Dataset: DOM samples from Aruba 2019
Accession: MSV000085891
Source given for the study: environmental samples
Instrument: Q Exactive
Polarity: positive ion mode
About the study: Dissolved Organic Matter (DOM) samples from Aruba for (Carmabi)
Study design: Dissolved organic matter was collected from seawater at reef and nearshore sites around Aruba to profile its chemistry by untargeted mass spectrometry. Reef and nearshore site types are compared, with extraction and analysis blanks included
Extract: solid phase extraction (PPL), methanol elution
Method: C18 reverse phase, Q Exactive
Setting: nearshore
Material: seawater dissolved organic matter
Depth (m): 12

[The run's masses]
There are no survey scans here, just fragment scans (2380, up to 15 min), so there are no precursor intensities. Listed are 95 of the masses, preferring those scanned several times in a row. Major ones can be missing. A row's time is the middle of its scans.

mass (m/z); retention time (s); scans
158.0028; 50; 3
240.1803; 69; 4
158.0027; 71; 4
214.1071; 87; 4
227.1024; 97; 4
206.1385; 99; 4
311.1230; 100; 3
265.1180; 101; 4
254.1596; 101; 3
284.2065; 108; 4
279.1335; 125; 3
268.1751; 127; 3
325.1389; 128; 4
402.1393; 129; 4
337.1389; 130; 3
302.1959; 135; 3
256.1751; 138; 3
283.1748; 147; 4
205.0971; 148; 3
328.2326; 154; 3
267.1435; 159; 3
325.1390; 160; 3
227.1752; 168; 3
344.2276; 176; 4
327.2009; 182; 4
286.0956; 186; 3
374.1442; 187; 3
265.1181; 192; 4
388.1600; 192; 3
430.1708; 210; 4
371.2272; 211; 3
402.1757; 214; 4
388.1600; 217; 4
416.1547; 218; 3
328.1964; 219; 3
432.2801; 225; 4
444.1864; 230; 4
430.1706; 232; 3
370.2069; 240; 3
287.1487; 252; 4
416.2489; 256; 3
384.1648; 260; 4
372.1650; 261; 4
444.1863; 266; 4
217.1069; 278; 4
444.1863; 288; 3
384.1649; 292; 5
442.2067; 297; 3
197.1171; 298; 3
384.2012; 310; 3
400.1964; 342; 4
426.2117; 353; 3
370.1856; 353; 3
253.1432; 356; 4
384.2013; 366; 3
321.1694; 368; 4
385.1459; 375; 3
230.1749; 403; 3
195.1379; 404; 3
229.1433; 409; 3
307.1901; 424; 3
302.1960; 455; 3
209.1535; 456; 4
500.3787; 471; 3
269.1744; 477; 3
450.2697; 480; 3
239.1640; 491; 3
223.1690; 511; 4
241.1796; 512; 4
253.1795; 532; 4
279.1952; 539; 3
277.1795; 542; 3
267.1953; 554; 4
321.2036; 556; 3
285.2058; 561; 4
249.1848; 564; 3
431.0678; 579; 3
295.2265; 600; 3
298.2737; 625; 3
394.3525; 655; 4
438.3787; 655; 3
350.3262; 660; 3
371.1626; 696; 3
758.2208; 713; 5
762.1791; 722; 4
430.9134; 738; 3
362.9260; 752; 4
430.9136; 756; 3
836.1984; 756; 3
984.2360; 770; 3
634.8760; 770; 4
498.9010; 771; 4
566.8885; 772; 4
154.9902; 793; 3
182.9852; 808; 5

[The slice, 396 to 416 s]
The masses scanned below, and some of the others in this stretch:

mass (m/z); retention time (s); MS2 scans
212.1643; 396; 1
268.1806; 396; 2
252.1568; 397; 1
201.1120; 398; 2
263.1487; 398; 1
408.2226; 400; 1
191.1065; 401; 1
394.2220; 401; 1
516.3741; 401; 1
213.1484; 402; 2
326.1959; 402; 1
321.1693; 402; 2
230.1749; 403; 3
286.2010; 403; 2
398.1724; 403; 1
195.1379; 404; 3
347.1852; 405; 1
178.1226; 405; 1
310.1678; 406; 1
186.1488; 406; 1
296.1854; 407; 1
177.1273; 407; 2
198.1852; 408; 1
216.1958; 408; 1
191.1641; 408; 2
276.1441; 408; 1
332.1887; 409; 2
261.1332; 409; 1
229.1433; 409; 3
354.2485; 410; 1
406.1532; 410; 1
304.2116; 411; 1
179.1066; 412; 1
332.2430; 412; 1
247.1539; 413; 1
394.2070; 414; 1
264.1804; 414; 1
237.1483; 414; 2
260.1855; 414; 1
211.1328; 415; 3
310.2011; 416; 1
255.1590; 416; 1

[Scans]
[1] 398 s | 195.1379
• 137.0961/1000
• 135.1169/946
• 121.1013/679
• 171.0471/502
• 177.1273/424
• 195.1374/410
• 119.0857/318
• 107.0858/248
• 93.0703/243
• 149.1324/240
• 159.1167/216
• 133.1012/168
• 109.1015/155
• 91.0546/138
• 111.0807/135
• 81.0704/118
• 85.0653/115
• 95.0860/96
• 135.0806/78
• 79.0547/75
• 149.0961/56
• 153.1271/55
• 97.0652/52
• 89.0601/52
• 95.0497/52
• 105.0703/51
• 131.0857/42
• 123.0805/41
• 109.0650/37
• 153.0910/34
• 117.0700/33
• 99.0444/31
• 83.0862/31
Composition C12H19O2+; not identified further. Possibly formed in the source. Confidence 1.00.
Assigned peaks:
195.1374 C12H19O2+ precursor
177.1273 C12H17O+ (loss of H2O)
159.1167 C12H15+ (loss of 2 H2O)
153.1271 C10H17O+ (loss of C2H2O)
149.1324 C11H17+ (loss of CH2O2)
149.0961 C10H13O+ (loss of C2H6O)
137.0961 C9H13O+ (loss of C3H6O)
135.1169 C10H15+ (loss of C2H4O2)
135.0806 C9H11O+ (loss of C3H8O)
133.1012 C10H13+ (loss of C2H6O2)
131.0857 C10H11+
123.0805 C8H11O+ (loss of C4H8O)
121.1013 C9H13+ (loss of C3H6O2)
119.0857 C9H11+ (loss of C3H8O2)
111.0807 C7H11O+ (loss of C5H8O)
109.1015 C8H13+ (loss of C4H6O2)
107.0858 C8H11+ (loss of C4H8O2)
105.0703 C8H9+ (loss of C4H10O2)
97.0652 C6H9O+ (loss of C6H10O)
95.0860 C7H11+
95.0497 C6H7O+
93.0703 C7H9+
91.0546 C7H7+
85.0653 C5H9O+
81.0704 C6H9+
79.0547 C6H7+

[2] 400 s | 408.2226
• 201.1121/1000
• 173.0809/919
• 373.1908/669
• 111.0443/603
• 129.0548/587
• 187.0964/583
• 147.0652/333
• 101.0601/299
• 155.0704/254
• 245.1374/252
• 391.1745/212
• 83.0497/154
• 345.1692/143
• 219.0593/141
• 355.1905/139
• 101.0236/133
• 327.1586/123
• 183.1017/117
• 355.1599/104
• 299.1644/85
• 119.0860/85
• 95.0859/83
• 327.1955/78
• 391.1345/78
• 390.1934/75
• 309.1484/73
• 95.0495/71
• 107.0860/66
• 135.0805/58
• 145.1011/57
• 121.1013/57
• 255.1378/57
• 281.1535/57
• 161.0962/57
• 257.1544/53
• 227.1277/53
C18H34NO9+; most likely C18H30O9 as [M+NH4]+. No structure assigned. Confidence 0.94.
Assigned peaks:
257.1544 C17H21O2+
227.1277 C12H19O4+
201.1121 C10H17O4+
187.0964 C9H15O4+
183.1017 C10H15O3+
173.0809 C8H13O4+
161.0962 C11H13O+
155.0704 C8H11O3+
147.0652 C6H11O4+
145.1011 C11H13+
135.0805 C9H11O+
129.0548 C6H9O3+
121.1013 C9H13+
119.0860 C9H11+
111.0443 C6H7O2+
107.0860 C8H11+
101.0601 C5H9O2+
101.0236 C4H5O3+
95.0859 C7H11+
95.0495 C6H7O+
83.0497 C5H7O+
Candidates for C18H30O9 [M+NH4]+, with the chance of each:
0.13 O=C(O)CCCCC(=O)OCCCCOC(=O)CCCCC(=O)OCCO (in silico)
0.87 not listed

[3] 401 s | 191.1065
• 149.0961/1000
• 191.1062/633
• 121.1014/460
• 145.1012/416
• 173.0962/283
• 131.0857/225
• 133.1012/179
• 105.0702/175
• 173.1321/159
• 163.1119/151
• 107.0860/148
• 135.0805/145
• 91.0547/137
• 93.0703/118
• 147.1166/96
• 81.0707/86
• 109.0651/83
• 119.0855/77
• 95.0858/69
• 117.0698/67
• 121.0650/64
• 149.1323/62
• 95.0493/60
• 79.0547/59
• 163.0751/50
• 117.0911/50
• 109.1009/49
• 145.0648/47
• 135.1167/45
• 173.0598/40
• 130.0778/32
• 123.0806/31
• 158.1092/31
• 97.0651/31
Composition C12H15O2+; not identified further. Confidence 1.00.
Assigned peaks:
191.1062 C12H15O2+ precursor
173.0962 C12H13O+ (loss of H2O)
163.1119 C11H15O+ (loss of CO)
163.0751 C10H11O2+ (loss of C2H4)
149.0961 C10H13O+ (loss of C2H2O)
147.1166 C11H15+ (loss of CO2)
145.1012 C11H13+ (loss of CH2O2)
145.0648 C10H9O+ (loss of C2H6O)
135.1167 C10H15+ (loss of C2O2)
135.0805 C9H11O+ (loss of C3H4O)
133.1012 C10H13+ (loss of C2H2O2)
131.0857 C10H11+ (loss of C2H4O2)
121.1014 C9H13+ (loss of C3H2O2)
121.0650 C8H9O+ (loss of C4H6O)
119.0855 C9H11+ (loss of C3H4O2)
117.0698 C9H9+ (loss of C3H6O2)
109.1009 C8H13+ (loss of C4H2O2)
109.0651 C7H9O+ (loss of C5H6O)
107.0860 C8H11+ (loss of C4H4O2)
105.0702 C8H9+ (loss of C4H6O2)
95.0858 C7H11+ (loss of C5H4O2)
95.0493 C6H7O+ (loss of C6H8O)
93.0703 C7H9+ (loss of C5H6O2)
91.0547 C7H7+
81.0707 C6H9+
79.0547 C6H7+

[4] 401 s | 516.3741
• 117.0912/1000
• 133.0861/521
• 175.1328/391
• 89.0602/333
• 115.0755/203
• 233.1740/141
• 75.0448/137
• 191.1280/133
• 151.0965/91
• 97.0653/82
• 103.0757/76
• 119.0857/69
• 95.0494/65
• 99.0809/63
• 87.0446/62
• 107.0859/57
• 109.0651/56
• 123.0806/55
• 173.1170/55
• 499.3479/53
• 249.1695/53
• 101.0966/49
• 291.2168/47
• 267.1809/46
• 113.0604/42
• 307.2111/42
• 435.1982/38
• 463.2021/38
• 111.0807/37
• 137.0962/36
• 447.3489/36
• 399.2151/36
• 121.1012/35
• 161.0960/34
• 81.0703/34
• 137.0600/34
C24H54NO10+; most likely C24H50O10 as [M+NH4]+. No structure assigned. Confidence 0.98.
Assigned peaks:
499.3479 C24H51O10+ (loss of NH3)
267.1809 C12H27O6+
249.1695 C12H25O5+
233.1740 C12H25O4+
191.1280 C9H19O4+
175.1328 C9H19O3+
173.1170 C9H17O3+
151.0965 C6H15O4+
133.0861 C6H13O3+
123.0806 C8H11O+
119.0857 C9H11+
117.0912 C6H13O2+
115.0755 C6H11O2+
113.0604 C6H9O2+
109.0651 C7H9O+
107.0859 C8H11+
103.0757 C5H11O2+
101.0966 C6H13O+
99.0809 C6H11O+
97.0653 C6H9O+
95.0494 C6H7O+
89.0602 C4H9O2+
87.0446 C4H7O2+
75.0448 C3H7O2+

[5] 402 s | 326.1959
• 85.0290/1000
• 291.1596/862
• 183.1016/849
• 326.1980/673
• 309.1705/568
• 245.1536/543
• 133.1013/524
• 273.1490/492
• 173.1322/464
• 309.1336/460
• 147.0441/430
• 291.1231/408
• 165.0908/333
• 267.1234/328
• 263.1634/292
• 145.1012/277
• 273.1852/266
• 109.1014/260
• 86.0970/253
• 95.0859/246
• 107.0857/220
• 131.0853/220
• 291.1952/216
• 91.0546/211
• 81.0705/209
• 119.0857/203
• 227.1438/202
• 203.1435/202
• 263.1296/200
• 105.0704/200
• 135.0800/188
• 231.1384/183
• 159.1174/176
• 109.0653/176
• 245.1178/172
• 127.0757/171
Ion formula probably C17H28NO5+. Confidence 0.84.
Assigned peaks:
326.1980 C17H28NO5+ precursor
309.1705 C17H25O5+ (loss of NH3)
291.1596 C17H23O4+ (loss of H2O + NH3)
273.1490 C17H21O3+ (loss of 2 H2O + NH3)
267.1234 C14H19O5+ (loss of C3H9N)
245.1536 C16H21O2+
245.1178 C15H17O3+
231.1384 C15H19O2+
227.1438 C16H19O+
203.1435 C14H19O+
183.1016 C10H15O3+
173.1322 C13H17+
165.0908 C10H13O2+
159.1174 C12H15+
147.0441 C9H7O2+
145.1012 C11H13+
135.0800 C9H11O+
133.1013 C10H13+
131.0853 C10H11+
127.0757 C7H11O2+
119.0857 C9H11+
109.1014 C8H13+
109.0653 C7H9O+
107.0857 C8H11+
105.0704 C8H9+
95.0859 C7H11+
91.0546 C7H7+
85.0290 C4H5O2+
81.0705 C6H9+

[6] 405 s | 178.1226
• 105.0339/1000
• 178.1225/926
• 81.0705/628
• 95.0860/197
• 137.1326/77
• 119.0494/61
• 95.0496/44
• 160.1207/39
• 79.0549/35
Composition C11H16NO+; not identified further. Confidence 1.00.
Assigned peaks:
178.1225 C11H16NO+ precursor
119.0494 C8H7O+ (loss of C3H9N)
105.0339 C7H5O+ (loss of C4H11N)
95.0860 C7H11+ (loss of C4H5NO)
95.0496 C6H7O+ (loss of C5H9N)
81.0705 C6H9+ (loss of C5H7NO)

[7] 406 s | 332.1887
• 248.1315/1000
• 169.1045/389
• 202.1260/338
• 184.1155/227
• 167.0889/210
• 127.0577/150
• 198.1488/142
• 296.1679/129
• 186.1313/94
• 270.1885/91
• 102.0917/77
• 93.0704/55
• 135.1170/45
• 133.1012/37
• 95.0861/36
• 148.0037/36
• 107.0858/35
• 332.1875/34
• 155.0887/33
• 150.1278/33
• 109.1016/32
C16H30NO4S+; most likely C16H29NO4S as [M+H]+. No structure assigned. Confidence 0.90.
Assigned peaks:
332.1875 C16H30NO4S+ precursor
296.1679 C16H26NO2S+ (loss of 2 H2O)
270.1885 C15H28NOS+ (loss of CH2O3)
248.1315 C11H22NO3S+ (loss of C5H8O)
202.1260 C10H20NOS+
198.1488 C11H20NO2+
186.1313 C10H20NS+
184.1155 C10H18NS+
169.1045 C10H17S+
167.0889 C10H15S+
135.1170 C10H15+
127.0577 C7H11S+
102.0917 C5H12NO+
93.0704 C7H9+

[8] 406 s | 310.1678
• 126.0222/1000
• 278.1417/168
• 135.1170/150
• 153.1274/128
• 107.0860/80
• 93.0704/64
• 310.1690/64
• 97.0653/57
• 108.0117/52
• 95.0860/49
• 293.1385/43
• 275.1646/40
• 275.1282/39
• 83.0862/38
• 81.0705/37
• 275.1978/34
Ion formula probably C13H28NO5S+. Confidence 0.62. Class: Fatty Acyls.
Assigned peaks:
310.1690 C13H28NO5S+ precursor
278.1417 C12H24NO4S+ (loss of CH4O)
153.1274 C10H17O+
135.1170 C10H15+
126.0222 C2H8NO3S+
108.0117 C2H6NO2S+
107.0860 C8H11+
97.0653 C6H9O+
95.0860 C7H11+
93.0704 C7H9+

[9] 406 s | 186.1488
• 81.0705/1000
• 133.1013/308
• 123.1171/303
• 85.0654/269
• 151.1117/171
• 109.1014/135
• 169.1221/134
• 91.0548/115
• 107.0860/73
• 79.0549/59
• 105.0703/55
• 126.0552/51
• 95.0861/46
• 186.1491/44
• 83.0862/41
Composition C10H20NO2+; not identified further. Confidence 1.00.
Assigned peaks:
186.1491 C10H20NO2+ precursor
169.1221 C10H17O2+ (loss of NH3)
151.1117 C10H15O+ (loss of H2O + NH3)
133.1013 C10H13+ (loss of 2 H2O + NH3)
123.1171 C9H15+ (loss of CH5NO2)
109.1014 C8H13+ (loss of C2H7NO2)
107.0860 C8H11+
105.0703 C8H9+
95.0861 C7H11+ (loss of C3H9NO2)
91.0548 C7H7+
85.0654 C5H9O+
83.0862 C6H11+
81.0705 C6H9+
79.0549 C6H7+

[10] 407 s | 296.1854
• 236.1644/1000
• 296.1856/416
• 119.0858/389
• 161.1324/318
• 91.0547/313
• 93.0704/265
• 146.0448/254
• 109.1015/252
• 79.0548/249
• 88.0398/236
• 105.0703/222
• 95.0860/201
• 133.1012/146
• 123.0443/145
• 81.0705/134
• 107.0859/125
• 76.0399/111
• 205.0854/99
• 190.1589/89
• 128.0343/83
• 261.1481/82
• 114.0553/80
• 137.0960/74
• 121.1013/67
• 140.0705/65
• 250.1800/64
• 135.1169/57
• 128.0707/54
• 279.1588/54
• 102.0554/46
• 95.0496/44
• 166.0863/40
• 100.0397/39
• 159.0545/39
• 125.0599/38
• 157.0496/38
Composition C16H26NO4+; not identified further. Confidence 1.00.
Assigned peaks:
296.1856 C16H26NO4+ precursor
279.1588 C16H23O4+ (loss of NH3)
261.1481 C16H21O3+ (loss of H2O + NH3)
250.1800 C15H24NO2+ (loss of CH2O2)
236.1644 C14H22NO2+ (loss of C2H4O2)
190.1589 C13H20N+
166.0863 C9H12NO2+
161.1324 C12H17+
146.0448 C5H8NO4+
140.0705 C7H10NO2+
137.0960 C9H13O+
135.1169 C10H15+
133.1012 C10H13+
128.0707 C6H10NO2+
128.0343 C5H6NO3+
123.0443 C7H7O2+
121.1013 C9H13+
119.0858 C9H11+
114.0553 C5H8NO2+
109.1015 C8H13+
107.0859 C8H11+
105.0703 C8H9+
102.0554 C4H8NO2+
95.0860 C7H11+
95.0496 C6H7O+
93.0704 C7H9+
91.0547 C7H7+
88.0398 C3H6NO2+
81.0705 C6H9+
79.0548 C6H7+
76.0399 C2H6NO2+

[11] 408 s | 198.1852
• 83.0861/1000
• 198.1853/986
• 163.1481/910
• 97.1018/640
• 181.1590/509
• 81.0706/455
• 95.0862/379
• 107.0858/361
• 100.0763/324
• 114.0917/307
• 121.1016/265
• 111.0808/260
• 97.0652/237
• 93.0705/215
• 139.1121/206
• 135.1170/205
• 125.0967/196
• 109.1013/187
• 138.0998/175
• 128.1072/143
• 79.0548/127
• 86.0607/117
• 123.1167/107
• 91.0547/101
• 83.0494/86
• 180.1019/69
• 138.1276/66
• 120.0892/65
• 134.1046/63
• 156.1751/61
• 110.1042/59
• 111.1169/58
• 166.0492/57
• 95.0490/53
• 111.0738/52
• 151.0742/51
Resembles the [M+H-H2O]+ spectrum of 3-hydroxylauric acid (CCCCCCCCCC(O)CC(=O)O, m/z 199.1693); the precursor differs by +HN -O. That gives C12H24NO+. Probably O replaced by NH (such as acid to amide); the site is not known. Treat the relationship as a lead only.
Assigned peaks:
198.1853 C12H24NO+ precursor
181.1590 C12H21O+ (loss of NH3)
163.1481 C12H19+ (loss of H2O + NH3)
139.1121 C9H15O+ (loss of C3H9N)
138.1276 C9H16N+ (loss of C3H8O)
135.1170 C10H15+
128.1072 C7H14NO+ (loss of C5H10)
125.0967 C8H13O+ (loss of C4H11N)
123.1167 C9H15+ (loss of C3H9NO)
121.1016 C9H13+
114.0917 C6H12NO+ (loss of C6H12)
111.1169 C8H15+ (loss of C4H9NO)
111.0808 C7H11O+ (loss of C5H13N)
109.1013 C8H13+ (loss of C4H11NO)
107.0858 C8H11+
100.0763 C5H10NO+ (loss of C7H14)
97.1018 C7H13+
97.0652 C6H9O+
95.0862 C7H11+
95.0490 C6H7O+
93.0705 C7H9+
86.0607 C4H8NO+
83.0861 C6H11+
83.0494 C5H7O+
81.0706 C6H9+
79.0548 C6H7+

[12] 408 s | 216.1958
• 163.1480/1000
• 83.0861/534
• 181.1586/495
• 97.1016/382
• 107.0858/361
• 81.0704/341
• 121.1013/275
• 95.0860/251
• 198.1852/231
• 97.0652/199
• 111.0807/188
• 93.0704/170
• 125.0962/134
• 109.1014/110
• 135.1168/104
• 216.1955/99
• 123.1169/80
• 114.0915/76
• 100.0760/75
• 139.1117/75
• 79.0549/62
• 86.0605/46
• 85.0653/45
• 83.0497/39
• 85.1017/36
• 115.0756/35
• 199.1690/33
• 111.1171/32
Composition C12H26NO2+; not identified further. Confidence 1.00.
Assigned peaks:
216.1955 C12H26NO2+ precursor
198.1852 C12H24NO+ (loss of H2O)
181.1586 C12H21O+ (loss of H2O + NH3)
163.1480 C12H19+ (loss of 2 H2O + NH3)
139.1117 C9H15O+
135.1168 C10H15+
123.1169 C9H15+
121.1013 C9H13+
114.0915 C6H12NO+
111.0807 C7H11O+
109.1014 C8H13+
107.0858 C8H11+
100.0760 C5H10NO+
97.1016 C7H13+
97.0652 C6H9O+
95.0860 C7H11+
93.0704 C7H9+
86.0605 C4H8NO+
85.0653 C5H9O+
83.0861 C6H11+
81.0704 C6H9+
79.0549 C6H7+

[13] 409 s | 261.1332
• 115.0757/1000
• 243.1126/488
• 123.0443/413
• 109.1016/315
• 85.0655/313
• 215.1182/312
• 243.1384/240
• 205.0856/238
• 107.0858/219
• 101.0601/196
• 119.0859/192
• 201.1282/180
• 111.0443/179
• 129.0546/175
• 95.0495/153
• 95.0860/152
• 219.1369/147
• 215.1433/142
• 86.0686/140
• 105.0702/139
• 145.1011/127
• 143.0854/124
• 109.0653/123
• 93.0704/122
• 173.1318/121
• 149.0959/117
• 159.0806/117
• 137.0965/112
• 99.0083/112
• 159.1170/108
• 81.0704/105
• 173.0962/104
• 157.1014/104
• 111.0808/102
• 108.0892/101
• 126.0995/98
Ion formula probably C12H21O6+. Confidence 0.58.
Assigned peaks:
159.0806 C11H11O+
149.0959 C10H13O+
145.1011 C11H13+
143.0854 C11H11+
137.0965 C9H13O+
129.0546 C6H9O3+
123.0443 C7H7O2+
119.0859 C9H11+
115.0757 C6H11O2+
111.0808 C7H11O+
111.0443 C6H7O2+
109.1016 C8H13+
109.0653 C7H9O+
107.0858 C8H11+
105.0702 C8H9+
101.0601 C5H9O2+
99.0083 C4H3O3+
95.0860 C7H11+
95.0495 C6H7O+
93.0704 C7H9+
85.0655 C5H9O+
81.0704 C6H9+
Candidates for C12H20O6 [M+H]+, with the chance of each:
0.10 1-[2,3-bis(2-oxopropoxy)propoxy]propan-2-one, CC(=O)COCC(COCC(C)=O)OCC(C)=O
0.90 not listed

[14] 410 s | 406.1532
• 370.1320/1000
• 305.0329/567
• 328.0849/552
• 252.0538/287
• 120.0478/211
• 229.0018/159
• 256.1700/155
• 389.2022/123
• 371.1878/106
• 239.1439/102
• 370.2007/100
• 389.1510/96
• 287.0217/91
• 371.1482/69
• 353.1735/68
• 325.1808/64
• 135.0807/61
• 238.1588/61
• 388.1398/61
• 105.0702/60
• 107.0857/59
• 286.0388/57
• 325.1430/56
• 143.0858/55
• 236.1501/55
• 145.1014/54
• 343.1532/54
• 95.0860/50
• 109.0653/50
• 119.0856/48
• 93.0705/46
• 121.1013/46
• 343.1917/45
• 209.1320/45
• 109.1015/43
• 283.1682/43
Precursor loses 2 H2O to 370.1320. Low-mass fragments fit 145.1014 C11H13+, 143.0858 C11H11+, 135.0807 C9H11O+, 107.0857 C8H11+, 105.0702 C8H9+, 95.0860 C7H11+.

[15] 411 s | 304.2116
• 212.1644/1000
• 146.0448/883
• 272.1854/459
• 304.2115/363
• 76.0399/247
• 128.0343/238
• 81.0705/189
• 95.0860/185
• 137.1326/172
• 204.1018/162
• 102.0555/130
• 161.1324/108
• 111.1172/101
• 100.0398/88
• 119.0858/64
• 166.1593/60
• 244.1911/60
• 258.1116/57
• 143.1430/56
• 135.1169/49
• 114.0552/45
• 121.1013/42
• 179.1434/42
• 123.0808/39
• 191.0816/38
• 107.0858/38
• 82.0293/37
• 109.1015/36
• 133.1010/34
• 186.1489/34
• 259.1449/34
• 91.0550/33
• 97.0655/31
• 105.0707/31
Ion formula probably C15H30NO5+. Confidence 0.84.
Assigned peaks:
304.2115 C15H30NO5+ precursor
272.1854 C14H26NO4+ (loss of CH4O)
244.1911 C13H26NO3+ (loss of C2H4O2)
212.1644 C12H22NO2+ (loss of C3H8O3)
179.1434 C12H19O+
166.1593 C11H20N+
161.1324 C12H17+
146.0448 C5H8NO4+
143.1430 C9H19O+
137.1326 C10H17+
135.1169 C10H15+
128.0343 C5H6NO3+
121.1013 C9H13+
119.0858 C9H11+
114.0552 C5H8NO2+
111.1172 C8H15+
102.0555 C4H8NO2+
100.0398 C4H6NO2+
95.0860 C7H11+
81.0705 C6H9+
76.0399 C2H6NO2+

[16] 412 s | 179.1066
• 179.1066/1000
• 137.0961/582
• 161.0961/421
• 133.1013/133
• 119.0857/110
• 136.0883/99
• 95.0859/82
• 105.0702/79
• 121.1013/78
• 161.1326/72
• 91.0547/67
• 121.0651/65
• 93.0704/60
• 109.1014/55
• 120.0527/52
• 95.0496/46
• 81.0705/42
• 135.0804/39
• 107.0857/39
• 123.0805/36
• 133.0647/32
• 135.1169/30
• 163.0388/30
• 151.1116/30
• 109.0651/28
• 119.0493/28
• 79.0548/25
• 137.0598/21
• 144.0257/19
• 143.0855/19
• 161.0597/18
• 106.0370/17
Composition C11H15O2+; not identified further. Possibly formed in the source. Confidence 1.00.
Assigned peaks:
179.1066 C11H15O2+ precursor
161.0961 C11H13O+ (loss of H2O)
151.1116 C10H15O+ (loss of CO)
137.0961 C9H13O+ (loss of C2H2O)
136.0883 C9H12O+•
135.1169 C10H15+ (loss of CO2)
135.0804 C9H11O+ (loss of C2H4O)
133.1013 C10H13+ (loss of CH2O2)
133.0647 C9H9O+ (loss of C2H6O)
123.0805 C8H11O+ (loss of C3H4O)
121.1013 C9H13+ (loss of C2H2O2)
121.0651 C8H9O+ (loss of C3H6O)
119.0857 C9H11+ (loss of C2H4O2)
119.0493 C8H7O+ (loss of C3H8O)
109.1014 C8H13+ (loss of C3H2O2)
109.0651 C7H9O+ (loss of C4H6O)
107.0857 C8H11+ (loss of C3H4O2)
105.0702 C8H9+ (loss of C3H6O2)
95.0859 C7H11+ (loss of C4H4O2)
95.0496 C6H7O+ (loss of C5H8O)
93.0704 C7H9+ (loss of C4H6O2)
91.0547 C7H7+ (loss of C4H8O2)
81.0705 C6H9+ (loss of C5H6O2)
79.0548 C6H7+

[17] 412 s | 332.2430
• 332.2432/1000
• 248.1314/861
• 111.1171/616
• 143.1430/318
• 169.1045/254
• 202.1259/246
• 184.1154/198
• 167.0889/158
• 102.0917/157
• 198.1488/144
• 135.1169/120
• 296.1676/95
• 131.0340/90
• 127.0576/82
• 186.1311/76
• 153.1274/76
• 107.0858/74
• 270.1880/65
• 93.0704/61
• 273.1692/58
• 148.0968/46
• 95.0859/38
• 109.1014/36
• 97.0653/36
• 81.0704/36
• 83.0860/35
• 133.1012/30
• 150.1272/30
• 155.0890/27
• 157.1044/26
Low-mass fragments fit 153.1274 C10H17O+, 148.0968 C6H14NO3+, 143.1430 C9H19O+, 131.0340 C5H7O4+, 111.1171 C8H15+, 107.0858 C8H11+, 102.0917 C5H12NO+, 93.0704 C7H9+.

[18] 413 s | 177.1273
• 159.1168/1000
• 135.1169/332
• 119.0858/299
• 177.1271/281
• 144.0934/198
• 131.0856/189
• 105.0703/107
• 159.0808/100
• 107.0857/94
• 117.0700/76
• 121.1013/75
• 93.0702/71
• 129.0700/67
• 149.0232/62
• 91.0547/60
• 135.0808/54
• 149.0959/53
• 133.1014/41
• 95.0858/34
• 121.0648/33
Composition C12H17O+; not identified further. Possibly formed in the source. Confidence 1.00.
Assigned peaks:
177.1271 C12H17O+ precursor
159.1168 C12H15+ (loss of H2O)
149.0959 C10H13O+ (loss of C2H4)
144.0934 C11H12+•
135.1169 C10H15+ (loss of C2H2O)
135.0808 C9H11O+ (loss of C3H6)
133.1014 C10H13+ (loss of C2H4O)
131.0856 C10H11+ (loss of C2H6O)
129.0700 C10H9+
121.1013 C9H13+ (loss of C3H4O)
119.0858 C9H11+ (loss of C3H6O)
117.0700 C9H9+ (loss of C3H8O)
107.0857 C8H11+ (loss of C4H6O)
105.0703 C8H9+ (loss of C4H8O)
93.0702 C7H9+ (loss of C5H8O)
91.0547 C7H7+ (loss of C5H10O)

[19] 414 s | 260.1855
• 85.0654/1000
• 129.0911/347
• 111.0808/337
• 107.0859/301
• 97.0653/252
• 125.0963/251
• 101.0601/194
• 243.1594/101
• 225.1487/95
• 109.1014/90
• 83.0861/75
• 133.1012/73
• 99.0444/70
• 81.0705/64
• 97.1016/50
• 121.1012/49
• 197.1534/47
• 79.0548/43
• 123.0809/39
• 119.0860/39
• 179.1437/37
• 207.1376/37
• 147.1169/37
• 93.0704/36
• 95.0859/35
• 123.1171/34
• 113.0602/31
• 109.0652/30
Composition C13H26NO4+; not identified further. Confidence 1.00.
Assigned peaks:
243.1594 C13H23O4+ (loss of NH3)
225.1487 C13H21O3+ (loss of H2O + NH3)
197.1534 C12H21O2+ (loss of CH5NO2)
133.1012 C10H13+
129.0911 C7H13O2+
125.0963 C8H13O+
121.1012 C9H13+
111.0808 C7H11O+
109.1014 C8H13+
107.0859 C8H11+
101.0601 C5H9O2+
99.0444 C5H7O2+
97.1016 C7H13+
97.0653 C6H9O+
85.0654 C5H9O+
83.0861 C6H11+
81.0705 C6H9+
79.0548 C6H7+

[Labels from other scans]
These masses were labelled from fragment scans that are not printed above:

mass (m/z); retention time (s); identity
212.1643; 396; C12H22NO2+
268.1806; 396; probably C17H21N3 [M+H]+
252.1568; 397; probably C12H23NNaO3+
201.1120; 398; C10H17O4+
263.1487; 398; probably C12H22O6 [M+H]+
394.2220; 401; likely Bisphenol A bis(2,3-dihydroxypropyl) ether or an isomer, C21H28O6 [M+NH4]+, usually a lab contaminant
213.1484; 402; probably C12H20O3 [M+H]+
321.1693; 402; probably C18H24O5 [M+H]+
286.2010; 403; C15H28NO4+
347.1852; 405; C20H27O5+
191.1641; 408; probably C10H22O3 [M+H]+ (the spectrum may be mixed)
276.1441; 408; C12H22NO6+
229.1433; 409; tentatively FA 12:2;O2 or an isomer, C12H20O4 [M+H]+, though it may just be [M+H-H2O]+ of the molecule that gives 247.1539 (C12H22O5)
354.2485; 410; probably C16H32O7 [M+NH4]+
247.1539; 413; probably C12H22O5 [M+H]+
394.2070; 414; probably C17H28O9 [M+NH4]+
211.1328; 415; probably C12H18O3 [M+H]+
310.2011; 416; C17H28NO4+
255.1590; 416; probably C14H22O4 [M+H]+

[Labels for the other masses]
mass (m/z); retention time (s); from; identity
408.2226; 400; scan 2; probably C18H30O9 [M+NH4]+
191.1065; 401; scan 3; C12H15O2+
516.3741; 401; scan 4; probably C24H50O10 [M+NH4]+
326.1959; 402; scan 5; tentatively C17H28NO5+
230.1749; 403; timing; probably [M+NH4]+ of the molecule that gives 213.1484 (C12H20O3)
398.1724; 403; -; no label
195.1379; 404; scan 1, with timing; probably [M+H-H2O]+ of the molecule that gives 213.1484 (C12H20O3)
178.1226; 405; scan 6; C11H16NO+
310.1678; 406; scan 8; tentatively C13H28NO5S+
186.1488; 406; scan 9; C10H20NO2+
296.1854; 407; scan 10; C16H26NO4+
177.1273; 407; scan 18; C12H17O+
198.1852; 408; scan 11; C12H24NO+
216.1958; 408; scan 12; C12H26NO2+
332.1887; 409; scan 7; probably C16H29NO4S [M+H]+
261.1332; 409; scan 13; tentatively C12H21O6+
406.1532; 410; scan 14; no label
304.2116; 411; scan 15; tentatively C15H30NO5+
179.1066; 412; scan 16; C11H15O2+
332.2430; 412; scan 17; no label
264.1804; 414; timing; probably [M+NH4]+ of the molecule that gives 247.1539 (C12H22O5)
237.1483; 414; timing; probably [M+H-H2O]+ of the molecule that gives 255.1590 (C14H22O4)
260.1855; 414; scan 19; C13H26NO4+

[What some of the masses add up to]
- At 402 s, 3 masses probably come from one molecule, C12H20O3: 213.1484 [M+H]+, 230.1749 [M+NH4]+ and 195.1379 [M+H-H2O]+.
- At 413 s, 2 masses probably come from one molecule, C12H22O5: 247.1539 [M+H]+ and 264.1804 [M+NH4]+.
- At 416 s, 2 masses probably come from one molecule, C14H22O4: 255.1590 [M+H]+ and 237.1483 [M+H-H2O]+.